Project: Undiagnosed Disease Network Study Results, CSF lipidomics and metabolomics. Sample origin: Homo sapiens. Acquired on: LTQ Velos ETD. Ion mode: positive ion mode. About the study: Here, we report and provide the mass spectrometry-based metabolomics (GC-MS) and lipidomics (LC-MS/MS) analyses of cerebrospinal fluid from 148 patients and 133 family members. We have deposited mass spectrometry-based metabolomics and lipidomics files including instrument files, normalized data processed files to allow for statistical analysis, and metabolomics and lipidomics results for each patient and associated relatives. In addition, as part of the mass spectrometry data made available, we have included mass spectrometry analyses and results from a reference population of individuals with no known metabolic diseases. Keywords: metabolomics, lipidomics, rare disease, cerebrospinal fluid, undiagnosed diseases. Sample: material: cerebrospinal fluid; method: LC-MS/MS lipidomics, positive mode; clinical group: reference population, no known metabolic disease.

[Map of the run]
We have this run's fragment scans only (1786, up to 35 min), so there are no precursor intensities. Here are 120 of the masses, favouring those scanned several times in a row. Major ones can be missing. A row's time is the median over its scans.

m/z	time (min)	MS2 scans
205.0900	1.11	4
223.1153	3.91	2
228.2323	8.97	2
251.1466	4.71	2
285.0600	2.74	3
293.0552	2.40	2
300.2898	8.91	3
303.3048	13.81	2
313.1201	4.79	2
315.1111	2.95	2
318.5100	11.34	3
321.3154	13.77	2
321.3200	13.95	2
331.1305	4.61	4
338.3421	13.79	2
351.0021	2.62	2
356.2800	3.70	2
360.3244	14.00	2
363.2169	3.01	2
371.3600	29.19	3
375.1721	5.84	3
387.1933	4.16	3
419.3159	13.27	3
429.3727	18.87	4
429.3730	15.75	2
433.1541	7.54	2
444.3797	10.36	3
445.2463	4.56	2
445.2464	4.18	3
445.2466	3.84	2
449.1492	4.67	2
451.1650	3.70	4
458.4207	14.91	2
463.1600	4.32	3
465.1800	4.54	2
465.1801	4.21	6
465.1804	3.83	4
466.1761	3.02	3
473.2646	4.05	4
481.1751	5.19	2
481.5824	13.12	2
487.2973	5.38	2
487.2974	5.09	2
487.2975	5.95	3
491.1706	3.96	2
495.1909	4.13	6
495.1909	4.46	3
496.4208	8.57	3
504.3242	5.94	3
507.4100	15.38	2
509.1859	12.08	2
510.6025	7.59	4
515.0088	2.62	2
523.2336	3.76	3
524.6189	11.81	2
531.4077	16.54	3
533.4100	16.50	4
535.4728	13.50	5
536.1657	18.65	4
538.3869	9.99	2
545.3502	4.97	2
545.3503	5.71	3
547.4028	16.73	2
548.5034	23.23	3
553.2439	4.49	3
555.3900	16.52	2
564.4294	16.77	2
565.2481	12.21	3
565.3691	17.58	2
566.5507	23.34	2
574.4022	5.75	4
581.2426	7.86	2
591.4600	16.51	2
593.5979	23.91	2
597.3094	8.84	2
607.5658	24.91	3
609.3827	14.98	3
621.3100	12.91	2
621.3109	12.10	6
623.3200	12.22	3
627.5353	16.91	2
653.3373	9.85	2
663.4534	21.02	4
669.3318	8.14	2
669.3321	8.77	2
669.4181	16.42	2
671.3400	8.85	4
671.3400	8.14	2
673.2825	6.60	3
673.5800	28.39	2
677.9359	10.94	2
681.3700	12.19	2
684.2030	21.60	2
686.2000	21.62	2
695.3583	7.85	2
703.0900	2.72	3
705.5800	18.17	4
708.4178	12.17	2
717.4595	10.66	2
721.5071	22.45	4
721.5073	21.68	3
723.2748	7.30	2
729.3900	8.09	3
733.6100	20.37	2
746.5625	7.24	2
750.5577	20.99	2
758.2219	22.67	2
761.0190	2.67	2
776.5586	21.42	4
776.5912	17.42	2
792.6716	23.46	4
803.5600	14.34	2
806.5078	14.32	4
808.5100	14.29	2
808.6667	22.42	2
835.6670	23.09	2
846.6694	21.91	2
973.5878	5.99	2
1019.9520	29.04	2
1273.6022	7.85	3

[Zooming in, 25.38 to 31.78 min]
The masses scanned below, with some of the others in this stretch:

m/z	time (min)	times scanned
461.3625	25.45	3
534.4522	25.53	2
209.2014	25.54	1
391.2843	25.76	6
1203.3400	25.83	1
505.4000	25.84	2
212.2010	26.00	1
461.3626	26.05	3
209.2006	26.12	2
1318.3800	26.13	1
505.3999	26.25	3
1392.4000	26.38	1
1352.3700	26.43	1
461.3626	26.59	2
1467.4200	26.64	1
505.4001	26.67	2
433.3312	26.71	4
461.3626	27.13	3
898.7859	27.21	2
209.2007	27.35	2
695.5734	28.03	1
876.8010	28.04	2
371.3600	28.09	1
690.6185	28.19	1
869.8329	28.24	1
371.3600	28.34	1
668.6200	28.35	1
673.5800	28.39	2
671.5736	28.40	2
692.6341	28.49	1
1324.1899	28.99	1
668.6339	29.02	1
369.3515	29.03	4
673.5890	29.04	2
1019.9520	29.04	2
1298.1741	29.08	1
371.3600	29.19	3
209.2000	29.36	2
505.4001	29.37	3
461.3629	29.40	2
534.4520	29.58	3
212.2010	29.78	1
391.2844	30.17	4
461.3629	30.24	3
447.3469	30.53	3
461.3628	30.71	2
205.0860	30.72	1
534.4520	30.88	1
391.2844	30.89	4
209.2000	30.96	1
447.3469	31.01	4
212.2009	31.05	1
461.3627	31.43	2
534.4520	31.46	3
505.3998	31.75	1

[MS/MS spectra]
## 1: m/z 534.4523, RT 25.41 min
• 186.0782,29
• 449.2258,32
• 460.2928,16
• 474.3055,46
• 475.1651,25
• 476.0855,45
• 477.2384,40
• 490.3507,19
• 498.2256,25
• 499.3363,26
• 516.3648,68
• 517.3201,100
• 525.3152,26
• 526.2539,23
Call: Tentative composition C33H60NO4+. This scan alone may not settle the call.

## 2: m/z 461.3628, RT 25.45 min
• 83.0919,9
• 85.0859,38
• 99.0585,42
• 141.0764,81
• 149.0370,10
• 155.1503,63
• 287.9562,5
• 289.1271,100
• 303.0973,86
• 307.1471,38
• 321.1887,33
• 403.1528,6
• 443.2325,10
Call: Ion formula C29H49O4+; adduct and structure open. This scan alone may not settle the call. Some main peaks are unassigned, so the spectrum may be mixed.

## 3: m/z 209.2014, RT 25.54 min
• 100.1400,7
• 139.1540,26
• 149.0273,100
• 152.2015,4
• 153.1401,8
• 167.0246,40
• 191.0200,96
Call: Ion formula C13H25N2+; adduct and structure open. This scan alone may not settle the call. Some main peaks are unassigned, so the spectrum may be mixed.

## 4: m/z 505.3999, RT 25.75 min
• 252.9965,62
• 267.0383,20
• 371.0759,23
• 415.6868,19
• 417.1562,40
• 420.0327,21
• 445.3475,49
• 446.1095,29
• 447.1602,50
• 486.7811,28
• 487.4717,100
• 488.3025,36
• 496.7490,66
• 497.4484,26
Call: Tentative composition C30H53N2O4+. This scan alone may not settle the call.

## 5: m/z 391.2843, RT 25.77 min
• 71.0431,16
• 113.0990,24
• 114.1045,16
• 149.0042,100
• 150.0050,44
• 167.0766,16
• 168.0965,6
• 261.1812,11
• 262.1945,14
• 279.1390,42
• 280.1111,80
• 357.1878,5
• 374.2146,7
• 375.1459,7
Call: Tentative composition C24H39O4+. Some main peaks are unassigned, so the spectrum may be mixed.

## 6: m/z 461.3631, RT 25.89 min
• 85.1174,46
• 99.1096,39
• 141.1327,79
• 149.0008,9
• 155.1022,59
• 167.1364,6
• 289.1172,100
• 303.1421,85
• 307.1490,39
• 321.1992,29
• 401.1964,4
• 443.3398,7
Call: Ion formula C29H49O4+; adduct and structure open. This scan alone may not settle the call. Some main peaks are unassigned, so the spectrum may be mixed.

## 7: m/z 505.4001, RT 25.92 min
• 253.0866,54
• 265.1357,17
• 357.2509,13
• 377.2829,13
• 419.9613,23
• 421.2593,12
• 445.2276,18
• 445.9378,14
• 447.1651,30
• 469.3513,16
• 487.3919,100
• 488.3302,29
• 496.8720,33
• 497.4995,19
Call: Tentative composition C30H53N2O4+.

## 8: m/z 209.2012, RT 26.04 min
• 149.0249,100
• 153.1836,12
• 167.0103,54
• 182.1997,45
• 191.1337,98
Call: Ion formula C13H25N2+; adduct and structure open. This scan alone may not settle the call. Some main peaks are unassigned, so the spectrum may be mixed.

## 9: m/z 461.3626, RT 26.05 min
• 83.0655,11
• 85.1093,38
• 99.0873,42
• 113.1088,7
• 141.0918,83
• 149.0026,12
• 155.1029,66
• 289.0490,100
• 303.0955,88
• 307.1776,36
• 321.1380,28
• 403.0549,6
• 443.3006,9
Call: Tentative composition C29H49O4+. This scan alone may not settle the call. Some main peaks are unassigned, so the spectrum may be mixed.

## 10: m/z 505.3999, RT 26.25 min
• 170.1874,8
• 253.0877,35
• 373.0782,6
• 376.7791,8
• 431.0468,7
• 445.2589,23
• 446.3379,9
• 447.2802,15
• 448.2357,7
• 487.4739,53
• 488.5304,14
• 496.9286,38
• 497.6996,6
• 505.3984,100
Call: Tentative composition C30H53N2O4+. This scan alone may not settle the call.

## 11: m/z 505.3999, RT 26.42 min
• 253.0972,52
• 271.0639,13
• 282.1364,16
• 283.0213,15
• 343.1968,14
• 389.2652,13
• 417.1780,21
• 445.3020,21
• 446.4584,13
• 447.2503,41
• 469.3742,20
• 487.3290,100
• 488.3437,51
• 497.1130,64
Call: Tentative composition C30H53N2O4+. This scan alone may not settle the call.

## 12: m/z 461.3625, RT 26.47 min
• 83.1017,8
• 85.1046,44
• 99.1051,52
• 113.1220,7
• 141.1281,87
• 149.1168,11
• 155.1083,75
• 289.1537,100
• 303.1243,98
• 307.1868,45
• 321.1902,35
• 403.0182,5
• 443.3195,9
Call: Tentative composition C29H49O4+. This scan alone may not settle the call. Some main peaks are unassigned, so the spectrum may be mixed.

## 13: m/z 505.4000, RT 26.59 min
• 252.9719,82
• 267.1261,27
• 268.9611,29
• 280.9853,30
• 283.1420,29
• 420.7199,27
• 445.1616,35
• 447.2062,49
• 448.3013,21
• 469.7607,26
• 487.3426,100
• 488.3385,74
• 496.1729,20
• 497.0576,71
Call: Tentative composition C30H53N2O4+. This scan alone may not settle the call. Some main peaks are unassigned, so the spectrum may be mixed.

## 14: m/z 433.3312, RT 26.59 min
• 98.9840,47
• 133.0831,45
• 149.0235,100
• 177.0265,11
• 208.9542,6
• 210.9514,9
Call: Tentative composition C27H45O4+.

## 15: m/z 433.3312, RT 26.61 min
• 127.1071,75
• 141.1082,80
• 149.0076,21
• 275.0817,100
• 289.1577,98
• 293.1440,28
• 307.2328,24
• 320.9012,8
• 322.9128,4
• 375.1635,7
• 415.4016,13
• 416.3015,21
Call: Tentative composition C27H45O4+. Some main peaks are unassigned, so the spectrum may be mixed.

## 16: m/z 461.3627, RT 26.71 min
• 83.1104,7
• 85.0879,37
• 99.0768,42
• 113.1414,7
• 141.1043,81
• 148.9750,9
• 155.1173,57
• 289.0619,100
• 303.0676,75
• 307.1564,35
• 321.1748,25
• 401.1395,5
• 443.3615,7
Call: Tentative composition C29H49O4+. This scan alone may not settle the call. Some main peaks are unassigned, so the spectrum may be mixed.

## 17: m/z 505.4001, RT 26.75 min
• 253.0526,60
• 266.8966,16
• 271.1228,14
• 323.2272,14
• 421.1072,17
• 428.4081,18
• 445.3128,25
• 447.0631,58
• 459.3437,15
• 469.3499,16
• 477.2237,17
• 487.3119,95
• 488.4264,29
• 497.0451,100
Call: Tentative composition C30H53N2O4+. This scan alone may not settle the call.

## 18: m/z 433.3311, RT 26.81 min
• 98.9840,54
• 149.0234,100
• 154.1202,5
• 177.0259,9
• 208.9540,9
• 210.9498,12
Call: Tentative composition C27H45O4+.
Assigned peaks: 149.0234 C8H5O3+
Ranked candidates for C27H44O4 [M+H]+: 2-O-decyl 1-O-nonyl benzene-1,2-dicarboxylate, CCCCCCCCCCOC(=O)c1ccccc1C(=O)OCCCCCCCCC (0.16); none of these (0.84)

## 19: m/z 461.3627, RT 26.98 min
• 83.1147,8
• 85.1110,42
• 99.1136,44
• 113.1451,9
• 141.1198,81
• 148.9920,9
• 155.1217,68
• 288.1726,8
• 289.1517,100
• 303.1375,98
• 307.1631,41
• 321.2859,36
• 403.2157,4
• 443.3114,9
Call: Tentative composition C29H49O4+. Another ion of the same compound would help confirm this. Some main peaks are unassigned, so the spectrum may be mixed.

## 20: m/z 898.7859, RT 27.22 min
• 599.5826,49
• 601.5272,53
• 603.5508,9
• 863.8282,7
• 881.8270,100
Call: Ion formula C57H104NO6+; adduct and structure open. This scan alone may not settle the call.

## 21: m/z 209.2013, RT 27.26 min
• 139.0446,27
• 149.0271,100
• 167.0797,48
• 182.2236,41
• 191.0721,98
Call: Ion formula C13H25N2+; adduct and structure open. This scan alone may not settle the call. Some main peaks are unassigned, so the spectrum may be mixed.

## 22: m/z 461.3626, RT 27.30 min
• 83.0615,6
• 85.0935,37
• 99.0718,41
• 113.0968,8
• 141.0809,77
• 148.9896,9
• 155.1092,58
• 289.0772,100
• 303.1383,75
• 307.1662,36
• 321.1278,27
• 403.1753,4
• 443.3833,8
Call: Tentative composition C29H49O4+. Another ion of the same compound would help confirm this. Some main peaks are unassigned, so the spectrum may be mixed.

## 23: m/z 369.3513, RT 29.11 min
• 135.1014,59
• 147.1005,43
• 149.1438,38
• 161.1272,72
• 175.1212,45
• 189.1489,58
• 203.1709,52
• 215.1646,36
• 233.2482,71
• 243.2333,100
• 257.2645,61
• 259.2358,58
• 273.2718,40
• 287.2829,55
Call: Ion formula C27H45+; adduct and structure open. This scan alone may not settle the call. Some main peaks are unassigned, so the spectrum may be mixed.

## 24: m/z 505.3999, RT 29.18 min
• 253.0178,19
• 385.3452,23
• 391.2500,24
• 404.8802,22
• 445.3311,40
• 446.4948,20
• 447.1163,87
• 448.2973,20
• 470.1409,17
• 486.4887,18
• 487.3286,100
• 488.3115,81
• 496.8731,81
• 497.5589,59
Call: Tentative composition C30H53N2O4+. This scan alone may not settle the call.

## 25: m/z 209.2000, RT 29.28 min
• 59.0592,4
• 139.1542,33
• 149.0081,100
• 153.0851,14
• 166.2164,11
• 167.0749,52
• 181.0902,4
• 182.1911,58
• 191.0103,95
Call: Likely siloxane background ion. This scan alone may not settle the call.

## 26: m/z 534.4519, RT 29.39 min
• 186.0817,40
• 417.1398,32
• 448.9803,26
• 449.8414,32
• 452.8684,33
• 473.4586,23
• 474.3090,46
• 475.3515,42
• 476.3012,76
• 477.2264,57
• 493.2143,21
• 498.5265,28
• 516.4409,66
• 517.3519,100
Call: Tentative composition C33H60NO4+.

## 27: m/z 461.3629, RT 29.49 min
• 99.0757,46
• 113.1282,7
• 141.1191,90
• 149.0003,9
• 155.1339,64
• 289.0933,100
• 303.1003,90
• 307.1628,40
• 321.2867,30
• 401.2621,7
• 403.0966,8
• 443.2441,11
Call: Tentative composition C29H49O4+. Another ion of the same compound would help confirm this. Some main peaks are unassigned, so the spectrum may be mixed.

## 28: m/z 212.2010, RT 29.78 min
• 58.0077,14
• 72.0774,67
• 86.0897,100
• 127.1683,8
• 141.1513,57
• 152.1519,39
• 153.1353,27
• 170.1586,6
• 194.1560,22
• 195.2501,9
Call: Tentative composition C13H26NO+. Some main peaks are unassigned, so the spectrum may be mixed.

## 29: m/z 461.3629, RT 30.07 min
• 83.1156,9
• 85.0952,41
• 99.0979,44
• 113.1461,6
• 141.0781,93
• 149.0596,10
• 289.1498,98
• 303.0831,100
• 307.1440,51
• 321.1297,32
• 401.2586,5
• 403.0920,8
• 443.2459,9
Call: Tentative composition C29H49O4+. Another ion of the same compound would help confirm this. Some main peaks are unassigned, so the spectrum may be mixed.

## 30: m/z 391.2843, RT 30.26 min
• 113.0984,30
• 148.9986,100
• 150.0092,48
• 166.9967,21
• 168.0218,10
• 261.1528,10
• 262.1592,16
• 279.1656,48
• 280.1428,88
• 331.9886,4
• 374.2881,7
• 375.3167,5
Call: Tentative composition C24H39O4+. This scan alone may not settle the call. Some main peaks are unassigned, so the spectrum may be mixed.

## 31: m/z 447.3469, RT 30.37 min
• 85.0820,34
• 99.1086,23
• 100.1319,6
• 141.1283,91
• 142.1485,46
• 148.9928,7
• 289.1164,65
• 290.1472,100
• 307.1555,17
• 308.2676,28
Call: Tentative composition C28H47O4+. Some main peaks are unassigned, so the spectrum may be mixed.

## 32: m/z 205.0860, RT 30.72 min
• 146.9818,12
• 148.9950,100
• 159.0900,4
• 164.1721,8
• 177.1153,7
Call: Ion formula C12H13O3+; adduct and structure open. This scan alone may not settle the call. Some main peaks are unassigned, so the spectrum may be mixed.

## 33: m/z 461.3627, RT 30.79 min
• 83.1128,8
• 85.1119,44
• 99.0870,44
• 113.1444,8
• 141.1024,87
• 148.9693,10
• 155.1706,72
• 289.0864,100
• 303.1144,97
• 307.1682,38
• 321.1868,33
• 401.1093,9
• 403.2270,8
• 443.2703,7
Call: Tentative composition C29H49O4+. Another ion of the same compound would help confirm this. Some main peaks are unassigned, so the spectrum may be mixed.

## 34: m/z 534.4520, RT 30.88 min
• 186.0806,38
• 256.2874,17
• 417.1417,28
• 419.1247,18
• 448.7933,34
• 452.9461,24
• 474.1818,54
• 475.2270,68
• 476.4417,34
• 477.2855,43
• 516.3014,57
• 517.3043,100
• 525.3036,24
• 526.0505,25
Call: Tentative composition C33H60NO4+. This scan alone may not settle the call.

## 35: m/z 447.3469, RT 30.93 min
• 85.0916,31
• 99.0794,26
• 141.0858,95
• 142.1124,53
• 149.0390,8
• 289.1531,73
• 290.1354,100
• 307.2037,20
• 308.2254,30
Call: Tentative composition C28H47O4+. This scan alone may not settle the call. Some main peaks are unassigned, so the spectrum may be mixed.

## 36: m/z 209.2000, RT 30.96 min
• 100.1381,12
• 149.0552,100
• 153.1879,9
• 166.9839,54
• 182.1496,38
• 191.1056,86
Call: Likely siloxane background ion. This scan alone may not settle the call.

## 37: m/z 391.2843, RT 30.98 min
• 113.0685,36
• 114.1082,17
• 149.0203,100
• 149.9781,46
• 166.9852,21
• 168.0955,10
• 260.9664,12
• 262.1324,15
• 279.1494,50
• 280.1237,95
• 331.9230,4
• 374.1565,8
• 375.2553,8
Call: Tentative composition C24H39O4+. Some main peaks are unassigned, so the spectrum may be mixed.

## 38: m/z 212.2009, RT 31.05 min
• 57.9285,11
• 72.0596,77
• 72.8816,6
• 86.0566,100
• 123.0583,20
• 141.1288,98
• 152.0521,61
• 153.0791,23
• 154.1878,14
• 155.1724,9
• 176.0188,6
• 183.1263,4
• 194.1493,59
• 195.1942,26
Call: Tentative composition C13H26NO+. Some main peaks are unassigned, so the spectrum may be mixed.

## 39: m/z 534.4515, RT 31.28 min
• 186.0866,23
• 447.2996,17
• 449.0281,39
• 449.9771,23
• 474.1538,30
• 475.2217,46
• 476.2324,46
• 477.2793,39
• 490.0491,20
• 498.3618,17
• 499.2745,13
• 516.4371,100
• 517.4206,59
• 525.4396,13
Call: Tentative composition C33H60NO4+.

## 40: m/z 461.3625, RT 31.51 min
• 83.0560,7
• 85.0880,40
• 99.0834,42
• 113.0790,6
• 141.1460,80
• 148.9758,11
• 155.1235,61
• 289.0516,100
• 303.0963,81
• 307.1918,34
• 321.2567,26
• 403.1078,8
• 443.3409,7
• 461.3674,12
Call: Tentative composition C29H49O4+. Another ion of the same compound would help confirm this. Some main peaks are unassigned, so the spectrum may be mixed.

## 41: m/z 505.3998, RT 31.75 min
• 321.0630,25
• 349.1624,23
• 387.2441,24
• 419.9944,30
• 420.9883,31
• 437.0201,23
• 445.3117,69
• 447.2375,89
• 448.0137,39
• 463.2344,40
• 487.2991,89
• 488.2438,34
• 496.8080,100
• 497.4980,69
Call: Tentative composition C30H53N2O4+. This scan alone may not settle the call. Some main peaks are unassigned, so the spectrum may be mixed.

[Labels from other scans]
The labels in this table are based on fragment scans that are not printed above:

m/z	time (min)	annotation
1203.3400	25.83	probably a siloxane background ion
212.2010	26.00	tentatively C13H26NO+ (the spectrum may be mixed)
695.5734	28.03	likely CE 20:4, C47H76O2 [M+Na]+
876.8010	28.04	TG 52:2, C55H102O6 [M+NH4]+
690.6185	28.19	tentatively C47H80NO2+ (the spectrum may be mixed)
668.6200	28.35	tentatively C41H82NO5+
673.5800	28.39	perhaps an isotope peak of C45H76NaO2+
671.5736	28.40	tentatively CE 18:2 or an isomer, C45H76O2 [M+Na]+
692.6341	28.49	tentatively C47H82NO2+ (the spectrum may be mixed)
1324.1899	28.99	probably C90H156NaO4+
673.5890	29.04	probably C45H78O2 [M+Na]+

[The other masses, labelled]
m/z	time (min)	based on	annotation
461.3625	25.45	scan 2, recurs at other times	probably C29H49O4+ (the spectrum may be mixed) (perhaps background, or a peak's tail)
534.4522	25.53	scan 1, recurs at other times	tentatively C33H60NO4+ (perhaps background, or a peak's tail)
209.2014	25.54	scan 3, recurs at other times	probably C13H25N2+ (the spectrum may be mixed) (perhaps background, or a peak's tail)
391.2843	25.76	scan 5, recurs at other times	tentatively C24H39O4+ (the spectrum may be mixed) (perhaps background, or a peak's tail)
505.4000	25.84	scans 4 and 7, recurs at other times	tentatively C30H53N2O4+ (perhaps background, or a peak's tail)
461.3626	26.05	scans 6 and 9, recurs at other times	probably C29H49O4+ (the spectrum may be mixed) (perhaps background, or a peak's tail)
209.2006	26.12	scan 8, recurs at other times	probably C13H25N2+ (the spectrum may be mixed) (perhaps background, or a peak's tail)
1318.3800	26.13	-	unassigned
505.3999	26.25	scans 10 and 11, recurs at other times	tentatively C30H53N2O4+ (perhaps background, or a peak's tail)
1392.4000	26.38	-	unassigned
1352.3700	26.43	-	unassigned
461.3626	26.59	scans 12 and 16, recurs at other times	tentatively C29H49O4+ (the spectrum may be mixed) (perhaps background, or a peak's tail)
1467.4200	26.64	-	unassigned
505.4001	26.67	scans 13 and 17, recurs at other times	tentatively C30H53N2O4+ (the spectrum may be mixed) (perhaps background, or a peak's tail)
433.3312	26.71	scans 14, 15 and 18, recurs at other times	tentatively C27H45O4+ (perhaps background, or a peak's tail)
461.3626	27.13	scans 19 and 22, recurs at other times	tentatively C29H49O4+ (the spectrum may be mixed) (perhaps background, or a peak's tail)
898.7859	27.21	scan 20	probably C57H104NO6+
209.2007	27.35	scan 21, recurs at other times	probably C13H25N2+ (the spectrum may be mixed) (perhaps background, or a peak's tail)
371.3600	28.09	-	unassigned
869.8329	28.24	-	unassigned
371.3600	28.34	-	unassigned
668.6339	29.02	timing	probably [M+NH4]+ of the molecule that gives 673.5890 (C45H78O2)
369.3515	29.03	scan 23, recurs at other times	probably C27H45+ (the spectrum may be mixed) (perhaps background, or a peak's tail)
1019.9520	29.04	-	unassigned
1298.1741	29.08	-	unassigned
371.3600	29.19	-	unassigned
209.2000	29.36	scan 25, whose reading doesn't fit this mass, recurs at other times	unassigned (perhaps background, or a peak's tail)
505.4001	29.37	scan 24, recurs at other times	tentatively C30H53N2O4+ (perhaps background, or a peak's tail)
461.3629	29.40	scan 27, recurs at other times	tentatively C29H49O4+ (the spectrum may be mixed) (perhaps background, or a peak's tail)
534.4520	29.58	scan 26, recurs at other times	tentatively C33H60NO4+ (perhaps background, or a peak's tail)
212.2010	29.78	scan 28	tentatively C13H26NO+ (the spectrum may be mixed)
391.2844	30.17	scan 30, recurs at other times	tentatively C24H39O4+ (the spectrum may be mixed) (perhaps background, or a peak's tail)
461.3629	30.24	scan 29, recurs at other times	tentatively C29H49O4+ (the spectrum may be mixed) (perhaps background, or a peak's tail)
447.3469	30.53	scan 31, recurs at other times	tentatively C28H47O4+ (the spectrum may be mixed) (perhaps background, or a peak's tail)
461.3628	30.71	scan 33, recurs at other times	tentatively C29H49O4+ (the spectrum may be mixed) (perhaps background, or a peak's tail)
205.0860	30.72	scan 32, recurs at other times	probably C12H13O3+ (the spectrum may be mixed) (perhaps background, or a peak's tail)
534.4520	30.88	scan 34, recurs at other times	tentatively C33H60NO4+ (perhaps background, or a peak's tail)
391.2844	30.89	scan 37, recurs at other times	tentatively C24H39O4+ (the spectrum may be mixed) (perhaps background, or a peak's tail)
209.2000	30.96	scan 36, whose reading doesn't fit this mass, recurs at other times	unassigned (perhaps background, or a peak's tail)
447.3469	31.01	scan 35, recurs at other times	tentatively C28H47O4+ (the spectrum may be mixed) (perhaps background, or a peak's tail)
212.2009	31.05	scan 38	tentatively C13H26NO+ (the spectrum may be mixed)
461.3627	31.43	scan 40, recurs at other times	tentatively C29H49O4+ (the spectrum may be mixed) (perhaps background, or a peak's tail)
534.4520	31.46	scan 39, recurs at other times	tentatively C33H60NO4+ (perhaps background, or a peak's tail)
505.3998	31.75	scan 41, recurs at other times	tentatively C30H53N2O4+ (the spectrum may be mixed) (perhaps background, or a peak's tail)

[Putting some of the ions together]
- At 29.04 min, 2 masses probably come from one molecule, C45H78O2: 673.5890 [M+Na]+ and 668.6339 [M+NH4]+.